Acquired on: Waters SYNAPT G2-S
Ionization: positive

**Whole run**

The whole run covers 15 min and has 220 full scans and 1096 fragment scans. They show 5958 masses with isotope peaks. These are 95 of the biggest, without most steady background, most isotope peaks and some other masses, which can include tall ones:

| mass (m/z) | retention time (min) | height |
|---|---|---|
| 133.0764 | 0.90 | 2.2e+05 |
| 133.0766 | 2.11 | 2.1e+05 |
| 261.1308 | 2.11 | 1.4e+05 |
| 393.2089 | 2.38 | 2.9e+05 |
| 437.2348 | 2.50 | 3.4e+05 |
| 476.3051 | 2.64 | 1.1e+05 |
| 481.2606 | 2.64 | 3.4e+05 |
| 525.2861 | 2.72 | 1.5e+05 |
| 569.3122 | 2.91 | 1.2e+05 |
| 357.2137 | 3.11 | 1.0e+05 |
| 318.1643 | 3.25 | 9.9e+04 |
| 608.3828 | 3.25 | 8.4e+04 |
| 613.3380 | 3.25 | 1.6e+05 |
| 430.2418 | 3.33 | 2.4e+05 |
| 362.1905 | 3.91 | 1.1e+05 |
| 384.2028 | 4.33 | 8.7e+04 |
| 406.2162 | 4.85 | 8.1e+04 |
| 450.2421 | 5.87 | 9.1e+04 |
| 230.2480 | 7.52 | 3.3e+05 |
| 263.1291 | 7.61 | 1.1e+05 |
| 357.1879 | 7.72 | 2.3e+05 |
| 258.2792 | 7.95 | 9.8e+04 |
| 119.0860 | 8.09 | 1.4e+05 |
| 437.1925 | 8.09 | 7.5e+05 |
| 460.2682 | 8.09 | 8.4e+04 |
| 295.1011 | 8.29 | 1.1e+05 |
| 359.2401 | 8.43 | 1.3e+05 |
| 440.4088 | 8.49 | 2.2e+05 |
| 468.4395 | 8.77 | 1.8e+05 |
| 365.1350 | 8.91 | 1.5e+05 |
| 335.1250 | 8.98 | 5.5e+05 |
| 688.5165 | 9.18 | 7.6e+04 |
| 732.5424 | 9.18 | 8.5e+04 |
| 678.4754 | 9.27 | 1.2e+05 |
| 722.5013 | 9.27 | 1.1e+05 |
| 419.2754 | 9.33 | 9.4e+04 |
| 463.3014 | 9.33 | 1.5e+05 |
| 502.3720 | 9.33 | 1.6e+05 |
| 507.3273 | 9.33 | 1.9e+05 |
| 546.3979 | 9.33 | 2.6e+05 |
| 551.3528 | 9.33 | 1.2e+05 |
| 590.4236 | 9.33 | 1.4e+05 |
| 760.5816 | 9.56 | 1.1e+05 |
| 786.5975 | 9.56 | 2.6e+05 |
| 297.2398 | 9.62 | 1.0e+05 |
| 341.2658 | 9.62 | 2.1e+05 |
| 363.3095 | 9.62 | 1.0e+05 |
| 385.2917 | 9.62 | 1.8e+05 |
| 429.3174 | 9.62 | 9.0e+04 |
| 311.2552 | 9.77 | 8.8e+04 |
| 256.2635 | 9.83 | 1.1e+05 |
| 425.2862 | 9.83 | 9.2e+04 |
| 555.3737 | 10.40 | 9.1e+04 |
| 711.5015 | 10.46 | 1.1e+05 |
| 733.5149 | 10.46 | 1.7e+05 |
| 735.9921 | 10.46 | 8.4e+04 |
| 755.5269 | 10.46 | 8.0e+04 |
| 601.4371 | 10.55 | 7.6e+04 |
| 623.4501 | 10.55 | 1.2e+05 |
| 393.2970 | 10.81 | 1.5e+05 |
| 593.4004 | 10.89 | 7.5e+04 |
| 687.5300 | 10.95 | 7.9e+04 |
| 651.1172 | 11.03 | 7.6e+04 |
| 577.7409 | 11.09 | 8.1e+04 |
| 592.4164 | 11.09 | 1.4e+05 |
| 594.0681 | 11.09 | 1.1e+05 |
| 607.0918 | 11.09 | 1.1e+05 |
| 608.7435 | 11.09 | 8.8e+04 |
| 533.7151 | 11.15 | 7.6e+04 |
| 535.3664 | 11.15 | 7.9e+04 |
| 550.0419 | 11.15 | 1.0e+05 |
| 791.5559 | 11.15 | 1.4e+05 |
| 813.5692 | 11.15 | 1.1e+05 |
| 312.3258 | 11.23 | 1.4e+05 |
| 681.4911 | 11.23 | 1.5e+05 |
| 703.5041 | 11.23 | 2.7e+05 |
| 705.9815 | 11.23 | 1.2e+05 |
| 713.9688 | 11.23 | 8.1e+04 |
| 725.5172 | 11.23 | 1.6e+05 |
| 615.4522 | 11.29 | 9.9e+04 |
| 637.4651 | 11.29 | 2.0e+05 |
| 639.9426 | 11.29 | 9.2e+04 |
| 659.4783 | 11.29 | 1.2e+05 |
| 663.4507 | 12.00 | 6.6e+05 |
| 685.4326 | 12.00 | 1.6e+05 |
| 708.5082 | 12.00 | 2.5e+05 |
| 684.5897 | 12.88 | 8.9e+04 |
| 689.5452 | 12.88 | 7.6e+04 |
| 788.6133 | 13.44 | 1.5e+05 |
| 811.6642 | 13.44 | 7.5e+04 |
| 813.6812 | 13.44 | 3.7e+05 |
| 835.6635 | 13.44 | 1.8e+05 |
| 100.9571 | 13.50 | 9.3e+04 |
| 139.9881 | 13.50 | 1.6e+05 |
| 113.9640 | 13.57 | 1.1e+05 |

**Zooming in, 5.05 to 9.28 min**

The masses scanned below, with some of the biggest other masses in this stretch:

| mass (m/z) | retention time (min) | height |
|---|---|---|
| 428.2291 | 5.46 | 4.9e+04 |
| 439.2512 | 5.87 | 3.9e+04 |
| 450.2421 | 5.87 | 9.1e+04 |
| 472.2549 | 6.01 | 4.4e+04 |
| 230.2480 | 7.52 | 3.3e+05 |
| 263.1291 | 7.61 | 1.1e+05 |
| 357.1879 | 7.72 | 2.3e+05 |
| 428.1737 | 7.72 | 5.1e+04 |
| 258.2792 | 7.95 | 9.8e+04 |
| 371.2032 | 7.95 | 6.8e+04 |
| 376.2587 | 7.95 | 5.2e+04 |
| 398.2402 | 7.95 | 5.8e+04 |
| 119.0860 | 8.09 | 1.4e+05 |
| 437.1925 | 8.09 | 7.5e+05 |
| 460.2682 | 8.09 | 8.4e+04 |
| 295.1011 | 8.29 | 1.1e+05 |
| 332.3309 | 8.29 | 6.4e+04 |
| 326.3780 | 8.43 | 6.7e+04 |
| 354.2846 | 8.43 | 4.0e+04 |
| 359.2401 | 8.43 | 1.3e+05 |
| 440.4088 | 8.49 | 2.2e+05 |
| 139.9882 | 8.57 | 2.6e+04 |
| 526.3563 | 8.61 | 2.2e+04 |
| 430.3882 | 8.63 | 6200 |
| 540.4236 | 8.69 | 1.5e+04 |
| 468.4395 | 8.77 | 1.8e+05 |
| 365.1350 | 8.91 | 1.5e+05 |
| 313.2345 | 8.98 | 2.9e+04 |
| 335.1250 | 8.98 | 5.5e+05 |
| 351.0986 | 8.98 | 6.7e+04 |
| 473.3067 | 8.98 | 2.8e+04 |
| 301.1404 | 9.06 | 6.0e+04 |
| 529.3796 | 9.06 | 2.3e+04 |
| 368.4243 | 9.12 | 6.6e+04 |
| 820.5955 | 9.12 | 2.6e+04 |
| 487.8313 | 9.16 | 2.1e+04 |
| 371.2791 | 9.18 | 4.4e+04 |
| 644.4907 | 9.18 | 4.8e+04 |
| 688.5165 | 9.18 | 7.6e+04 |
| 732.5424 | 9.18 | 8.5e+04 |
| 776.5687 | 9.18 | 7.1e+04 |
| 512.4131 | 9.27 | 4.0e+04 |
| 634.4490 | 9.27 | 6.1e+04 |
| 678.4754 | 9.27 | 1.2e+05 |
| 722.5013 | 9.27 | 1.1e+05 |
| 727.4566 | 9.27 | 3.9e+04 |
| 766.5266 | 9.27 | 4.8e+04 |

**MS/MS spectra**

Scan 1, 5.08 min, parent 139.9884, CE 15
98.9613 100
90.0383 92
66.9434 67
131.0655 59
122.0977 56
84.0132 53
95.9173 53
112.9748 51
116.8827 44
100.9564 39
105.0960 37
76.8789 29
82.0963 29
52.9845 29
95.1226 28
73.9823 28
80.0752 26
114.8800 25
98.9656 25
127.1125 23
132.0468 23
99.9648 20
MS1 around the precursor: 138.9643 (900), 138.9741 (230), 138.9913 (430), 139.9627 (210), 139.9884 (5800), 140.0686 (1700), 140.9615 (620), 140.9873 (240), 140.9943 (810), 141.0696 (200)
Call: No confident match or formula.

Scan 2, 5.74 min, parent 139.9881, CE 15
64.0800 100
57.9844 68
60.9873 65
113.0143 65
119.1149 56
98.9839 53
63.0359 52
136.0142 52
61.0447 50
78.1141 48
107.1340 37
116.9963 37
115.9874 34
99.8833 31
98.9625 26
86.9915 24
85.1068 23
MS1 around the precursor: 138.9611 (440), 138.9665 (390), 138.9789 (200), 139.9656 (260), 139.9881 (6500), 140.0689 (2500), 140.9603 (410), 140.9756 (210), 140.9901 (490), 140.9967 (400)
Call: Reads as inorganic or metal-containing ion. This scan alone may not settle the call. (p = 0.78)

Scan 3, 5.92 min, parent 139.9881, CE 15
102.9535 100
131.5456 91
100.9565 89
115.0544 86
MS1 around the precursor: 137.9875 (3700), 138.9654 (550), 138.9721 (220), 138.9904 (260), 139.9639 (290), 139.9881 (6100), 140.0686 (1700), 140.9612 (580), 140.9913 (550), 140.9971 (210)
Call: Reads as inorganic or metal-containing ion. (p = 0.80)

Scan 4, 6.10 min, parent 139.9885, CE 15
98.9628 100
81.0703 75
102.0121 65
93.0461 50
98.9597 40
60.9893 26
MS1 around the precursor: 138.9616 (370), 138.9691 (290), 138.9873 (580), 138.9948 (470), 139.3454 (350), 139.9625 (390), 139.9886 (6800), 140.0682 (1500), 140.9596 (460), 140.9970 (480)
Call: Reads as inorganic or metal-containing ion. This scan alone may not settle the call. (p = 0.74)

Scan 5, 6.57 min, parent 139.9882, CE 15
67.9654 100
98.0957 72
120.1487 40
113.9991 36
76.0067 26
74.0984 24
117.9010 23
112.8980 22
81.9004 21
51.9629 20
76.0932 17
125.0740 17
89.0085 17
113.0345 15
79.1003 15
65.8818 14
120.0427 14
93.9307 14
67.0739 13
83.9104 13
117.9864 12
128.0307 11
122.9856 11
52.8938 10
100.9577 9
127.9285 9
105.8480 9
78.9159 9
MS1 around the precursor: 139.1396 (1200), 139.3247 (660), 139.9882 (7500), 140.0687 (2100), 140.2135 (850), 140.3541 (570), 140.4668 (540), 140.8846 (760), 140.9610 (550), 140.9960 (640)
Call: No confident match or formula. The spectrum may be mixed.

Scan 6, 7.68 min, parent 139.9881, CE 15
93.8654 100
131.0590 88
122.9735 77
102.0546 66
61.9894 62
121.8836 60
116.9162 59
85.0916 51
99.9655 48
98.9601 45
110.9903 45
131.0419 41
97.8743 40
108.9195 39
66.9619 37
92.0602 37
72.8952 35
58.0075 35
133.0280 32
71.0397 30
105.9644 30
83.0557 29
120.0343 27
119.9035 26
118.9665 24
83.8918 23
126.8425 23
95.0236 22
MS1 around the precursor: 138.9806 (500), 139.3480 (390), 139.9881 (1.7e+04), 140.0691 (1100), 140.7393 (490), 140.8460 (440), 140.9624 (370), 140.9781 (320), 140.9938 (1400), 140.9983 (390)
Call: Unknown.

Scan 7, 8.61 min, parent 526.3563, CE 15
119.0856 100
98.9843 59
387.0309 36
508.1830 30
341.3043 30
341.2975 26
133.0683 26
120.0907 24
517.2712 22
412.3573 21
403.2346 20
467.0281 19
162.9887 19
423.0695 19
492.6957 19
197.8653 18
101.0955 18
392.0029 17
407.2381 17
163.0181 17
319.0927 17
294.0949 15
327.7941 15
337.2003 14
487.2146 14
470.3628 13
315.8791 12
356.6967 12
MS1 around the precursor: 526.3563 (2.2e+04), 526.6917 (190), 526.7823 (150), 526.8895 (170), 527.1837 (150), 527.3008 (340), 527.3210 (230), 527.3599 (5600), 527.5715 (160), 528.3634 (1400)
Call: Not annotated.

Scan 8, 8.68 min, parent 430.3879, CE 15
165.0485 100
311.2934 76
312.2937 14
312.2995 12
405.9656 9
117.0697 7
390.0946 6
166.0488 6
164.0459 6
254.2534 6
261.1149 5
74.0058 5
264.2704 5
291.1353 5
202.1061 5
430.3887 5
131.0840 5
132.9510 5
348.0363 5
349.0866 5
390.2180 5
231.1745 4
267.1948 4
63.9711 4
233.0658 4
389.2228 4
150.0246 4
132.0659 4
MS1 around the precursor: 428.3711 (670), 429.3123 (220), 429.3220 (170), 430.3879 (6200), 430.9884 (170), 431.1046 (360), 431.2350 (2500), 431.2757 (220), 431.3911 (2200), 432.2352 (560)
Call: Ion formula probably C25H52NO4+. The call may need more than this one scan. Some main peaks are unassigned, so the spectrum may be mixed.

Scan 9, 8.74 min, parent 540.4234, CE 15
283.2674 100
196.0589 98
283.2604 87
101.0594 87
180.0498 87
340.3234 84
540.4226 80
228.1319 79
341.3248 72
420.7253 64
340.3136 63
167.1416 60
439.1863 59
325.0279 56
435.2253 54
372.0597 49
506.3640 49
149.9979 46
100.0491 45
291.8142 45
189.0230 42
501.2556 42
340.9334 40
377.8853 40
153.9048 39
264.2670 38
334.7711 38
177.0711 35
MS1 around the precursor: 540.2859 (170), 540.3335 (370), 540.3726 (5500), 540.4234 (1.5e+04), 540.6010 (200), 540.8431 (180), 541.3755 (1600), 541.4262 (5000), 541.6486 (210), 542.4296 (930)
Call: The ion is C31H58NO6+. This scan alone may not settle the call. Some main peaks are unassigned, so the spectrum may be mixed.

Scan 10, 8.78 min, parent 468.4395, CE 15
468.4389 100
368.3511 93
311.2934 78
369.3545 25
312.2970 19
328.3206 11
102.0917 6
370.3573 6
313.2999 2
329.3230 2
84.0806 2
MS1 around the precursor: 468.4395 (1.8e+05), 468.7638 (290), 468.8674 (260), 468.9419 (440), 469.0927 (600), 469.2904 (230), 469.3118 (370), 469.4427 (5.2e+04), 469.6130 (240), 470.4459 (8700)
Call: [M+H]+ of C29H57NO3; a weak lead is CCCCCCCCCCCCCCCCCC(=O)OCCN1C(C)(C)CC(O)CC1(C)C or something close to it. (p = 0.63). Class: Fatty Acyls.
Peaks: 102.0917 = C5H12NO+; 311.2934 = C20H39O2+; 328.3206 = C20H42NO2+; 368.3511 = C23H46NO2+; 468.4389 = precursor

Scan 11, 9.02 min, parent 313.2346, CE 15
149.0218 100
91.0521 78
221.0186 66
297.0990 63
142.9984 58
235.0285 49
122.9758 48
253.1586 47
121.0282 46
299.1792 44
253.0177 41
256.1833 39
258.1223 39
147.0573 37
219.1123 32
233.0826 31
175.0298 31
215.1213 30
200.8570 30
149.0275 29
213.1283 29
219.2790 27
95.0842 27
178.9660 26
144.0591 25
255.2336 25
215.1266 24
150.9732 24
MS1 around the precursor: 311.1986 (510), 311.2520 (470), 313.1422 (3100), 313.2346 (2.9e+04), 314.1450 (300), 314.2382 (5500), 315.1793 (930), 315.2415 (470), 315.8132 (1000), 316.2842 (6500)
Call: Not annotated.

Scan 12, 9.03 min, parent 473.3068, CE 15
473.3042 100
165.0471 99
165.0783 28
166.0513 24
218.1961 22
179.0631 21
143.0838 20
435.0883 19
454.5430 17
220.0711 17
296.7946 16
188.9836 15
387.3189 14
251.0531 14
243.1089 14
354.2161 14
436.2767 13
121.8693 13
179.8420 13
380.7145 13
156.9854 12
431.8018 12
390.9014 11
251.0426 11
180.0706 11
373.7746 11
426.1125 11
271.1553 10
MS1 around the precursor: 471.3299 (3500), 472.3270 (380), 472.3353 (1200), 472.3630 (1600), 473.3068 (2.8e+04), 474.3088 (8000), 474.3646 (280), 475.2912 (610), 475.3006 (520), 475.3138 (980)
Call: Unknown.

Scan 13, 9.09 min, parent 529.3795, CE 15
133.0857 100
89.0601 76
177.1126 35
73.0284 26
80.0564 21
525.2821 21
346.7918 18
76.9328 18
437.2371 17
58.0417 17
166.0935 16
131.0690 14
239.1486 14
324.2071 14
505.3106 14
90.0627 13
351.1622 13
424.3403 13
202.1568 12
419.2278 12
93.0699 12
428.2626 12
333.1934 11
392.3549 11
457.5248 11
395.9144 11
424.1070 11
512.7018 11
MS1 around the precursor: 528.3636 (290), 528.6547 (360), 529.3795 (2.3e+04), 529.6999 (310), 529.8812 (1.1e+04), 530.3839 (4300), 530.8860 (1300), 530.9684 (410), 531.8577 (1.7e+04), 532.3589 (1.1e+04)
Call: Unassigned.

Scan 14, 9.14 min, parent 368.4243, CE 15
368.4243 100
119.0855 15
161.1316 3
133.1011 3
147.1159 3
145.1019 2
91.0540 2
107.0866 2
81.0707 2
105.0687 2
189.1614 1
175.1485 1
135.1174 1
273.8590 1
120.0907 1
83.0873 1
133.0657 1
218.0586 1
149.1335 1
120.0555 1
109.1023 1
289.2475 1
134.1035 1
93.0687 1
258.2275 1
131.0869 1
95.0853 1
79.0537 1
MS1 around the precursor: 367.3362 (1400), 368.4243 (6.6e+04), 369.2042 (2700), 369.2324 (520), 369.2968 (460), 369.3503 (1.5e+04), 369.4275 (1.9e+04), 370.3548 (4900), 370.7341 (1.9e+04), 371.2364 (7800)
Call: Ion formula probably C25H54N+.

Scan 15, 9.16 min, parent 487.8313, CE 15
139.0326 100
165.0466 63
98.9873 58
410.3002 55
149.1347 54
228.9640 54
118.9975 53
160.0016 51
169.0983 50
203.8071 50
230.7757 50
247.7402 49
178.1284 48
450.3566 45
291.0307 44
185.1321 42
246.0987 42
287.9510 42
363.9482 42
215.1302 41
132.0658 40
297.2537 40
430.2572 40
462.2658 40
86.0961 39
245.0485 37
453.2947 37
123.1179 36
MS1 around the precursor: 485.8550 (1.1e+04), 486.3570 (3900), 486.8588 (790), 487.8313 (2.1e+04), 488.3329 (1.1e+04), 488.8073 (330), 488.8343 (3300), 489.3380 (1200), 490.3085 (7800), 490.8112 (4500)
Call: Unknown.

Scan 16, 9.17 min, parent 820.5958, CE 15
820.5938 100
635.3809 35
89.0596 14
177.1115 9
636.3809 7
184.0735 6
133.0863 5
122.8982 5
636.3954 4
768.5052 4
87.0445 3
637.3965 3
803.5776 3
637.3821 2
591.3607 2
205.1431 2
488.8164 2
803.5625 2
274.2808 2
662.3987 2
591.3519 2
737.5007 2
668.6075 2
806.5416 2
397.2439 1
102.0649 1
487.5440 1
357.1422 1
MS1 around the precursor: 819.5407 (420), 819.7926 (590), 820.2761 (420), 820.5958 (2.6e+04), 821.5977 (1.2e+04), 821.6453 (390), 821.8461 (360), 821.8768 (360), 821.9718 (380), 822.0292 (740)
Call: Ion formula probably C40H86NO15+. The call may need more than this one scan.

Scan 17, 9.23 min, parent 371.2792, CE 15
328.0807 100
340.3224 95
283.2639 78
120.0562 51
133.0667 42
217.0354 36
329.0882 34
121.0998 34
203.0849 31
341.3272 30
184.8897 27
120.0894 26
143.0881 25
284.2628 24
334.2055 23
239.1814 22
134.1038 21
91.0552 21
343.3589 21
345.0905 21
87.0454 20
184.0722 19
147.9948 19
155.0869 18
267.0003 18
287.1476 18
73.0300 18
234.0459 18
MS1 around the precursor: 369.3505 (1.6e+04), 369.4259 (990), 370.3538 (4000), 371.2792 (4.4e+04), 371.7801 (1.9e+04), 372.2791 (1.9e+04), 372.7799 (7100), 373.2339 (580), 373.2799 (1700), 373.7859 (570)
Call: Unknown.

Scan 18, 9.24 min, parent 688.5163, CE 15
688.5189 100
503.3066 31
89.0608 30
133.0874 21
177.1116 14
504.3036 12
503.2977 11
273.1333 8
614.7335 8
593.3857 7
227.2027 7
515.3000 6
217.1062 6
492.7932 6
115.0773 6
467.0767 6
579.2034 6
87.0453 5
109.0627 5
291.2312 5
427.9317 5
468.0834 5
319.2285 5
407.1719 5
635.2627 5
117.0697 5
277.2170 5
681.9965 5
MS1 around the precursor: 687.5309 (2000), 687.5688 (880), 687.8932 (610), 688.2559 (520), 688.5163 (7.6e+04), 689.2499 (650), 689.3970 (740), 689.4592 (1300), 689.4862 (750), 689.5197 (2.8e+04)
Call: Ion formula probably C34H74NO12+. The call may need more than this one scan.

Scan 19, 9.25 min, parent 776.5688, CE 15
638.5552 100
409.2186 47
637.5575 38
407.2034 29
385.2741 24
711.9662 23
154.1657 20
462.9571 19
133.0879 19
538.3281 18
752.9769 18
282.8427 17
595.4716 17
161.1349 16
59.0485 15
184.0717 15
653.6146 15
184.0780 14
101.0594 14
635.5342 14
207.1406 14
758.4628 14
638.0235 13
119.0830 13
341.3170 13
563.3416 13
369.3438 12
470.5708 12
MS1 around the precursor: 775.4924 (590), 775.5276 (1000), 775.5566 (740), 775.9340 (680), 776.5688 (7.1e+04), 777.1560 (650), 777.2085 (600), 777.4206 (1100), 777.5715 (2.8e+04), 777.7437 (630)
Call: Unassigned.

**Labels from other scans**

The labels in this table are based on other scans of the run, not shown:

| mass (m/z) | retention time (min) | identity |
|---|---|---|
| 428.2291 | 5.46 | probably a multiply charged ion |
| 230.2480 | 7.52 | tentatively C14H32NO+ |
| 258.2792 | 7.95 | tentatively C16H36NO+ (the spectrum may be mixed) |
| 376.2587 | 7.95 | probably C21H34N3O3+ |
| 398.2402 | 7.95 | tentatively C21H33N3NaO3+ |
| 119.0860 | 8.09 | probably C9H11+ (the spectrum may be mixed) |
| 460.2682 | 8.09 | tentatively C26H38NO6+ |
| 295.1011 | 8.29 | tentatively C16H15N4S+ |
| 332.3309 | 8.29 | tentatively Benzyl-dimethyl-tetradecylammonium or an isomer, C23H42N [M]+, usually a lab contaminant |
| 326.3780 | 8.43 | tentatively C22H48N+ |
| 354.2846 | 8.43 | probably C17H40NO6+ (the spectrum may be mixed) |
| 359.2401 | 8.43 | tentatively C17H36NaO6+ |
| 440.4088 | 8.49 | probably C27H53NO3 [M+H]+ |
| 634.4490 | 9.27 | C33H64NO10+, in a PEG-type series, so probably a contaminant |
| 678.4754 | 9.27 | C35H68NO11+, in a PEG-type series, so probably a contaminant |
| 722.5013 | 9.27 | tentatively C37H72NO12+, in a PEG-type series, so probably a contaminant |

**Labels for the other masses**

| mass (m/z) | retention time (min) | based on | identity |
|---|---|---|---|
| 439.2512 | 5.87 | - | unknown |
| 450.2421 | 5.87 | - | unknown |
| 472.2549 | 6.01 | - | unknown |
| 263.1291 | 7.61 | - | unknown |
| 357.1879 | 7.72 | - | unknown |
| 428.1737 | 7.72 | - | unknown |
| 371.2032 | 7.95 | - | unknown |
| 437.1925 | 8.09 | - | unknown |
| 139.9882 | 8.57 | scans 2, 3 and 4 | probably an inorganic or metal-containing ion |
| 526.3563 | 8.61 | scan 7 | unknown |
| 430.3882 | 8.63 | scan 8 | tentatively C25H52NO4+ (the spectrum may be mixed) |
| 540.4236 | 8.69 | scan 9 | probably C31H58NO6+ (the spectrum may be mixed) |
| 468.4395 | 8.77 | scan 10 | tentatively CCCCCCCCCCCCCCCCCC(=O)OCCN1C(C)(C)CC(O)CC1(C)C or an isomer, C29H57NO3 [M+H]+, usually a lab contaminant |
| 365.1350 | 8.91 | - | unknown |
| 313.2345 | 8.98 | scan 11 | unknown |
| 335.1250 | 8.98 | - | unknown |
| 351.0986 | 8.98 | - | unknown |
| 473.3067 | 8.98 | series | probably a PEG-type polymer or detergent, in a series 44.026 Da apart in neutral mass |
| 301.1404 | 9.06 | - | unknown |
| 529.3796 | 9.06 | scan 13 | unknown |
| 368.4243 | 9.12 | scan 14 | tentatively C25H54N+ |
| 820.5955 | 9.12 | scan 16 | tentatively C40H86NO15+, in a PEG-type series, so probably a contaminant |
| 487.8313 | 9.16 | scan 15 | unknown |
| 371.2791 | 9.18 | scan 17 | unknown |
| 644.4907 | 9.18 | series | probably a PEG-type polymer or detergent, in a series 44.026 Da apart in neutral mass |
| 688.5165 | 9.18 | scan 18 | tentatively C34H74NO12+, in a PEG-type series, so probably a contaminant |
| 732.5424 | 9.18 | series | probably a PEG-type polymer or detergent, in a series 44.026 Da apart in neutral mass |
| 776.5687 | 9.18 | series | probably a PEG-type polymer or detergent, in a series 44.026 Da apart in neutral mass |
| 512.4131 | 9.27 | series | probably a PEG-type polymer or detergent, in a series 44.026 Da apart in neutral mass |
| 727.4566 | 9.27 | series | probably a PEG-type polymer or detergent, in a series 44.026 Da apart in neutral mass |
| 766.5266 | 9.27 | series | probably a PEG-type polymer or detergent, in a series 44.026 Da apart in neutral mass |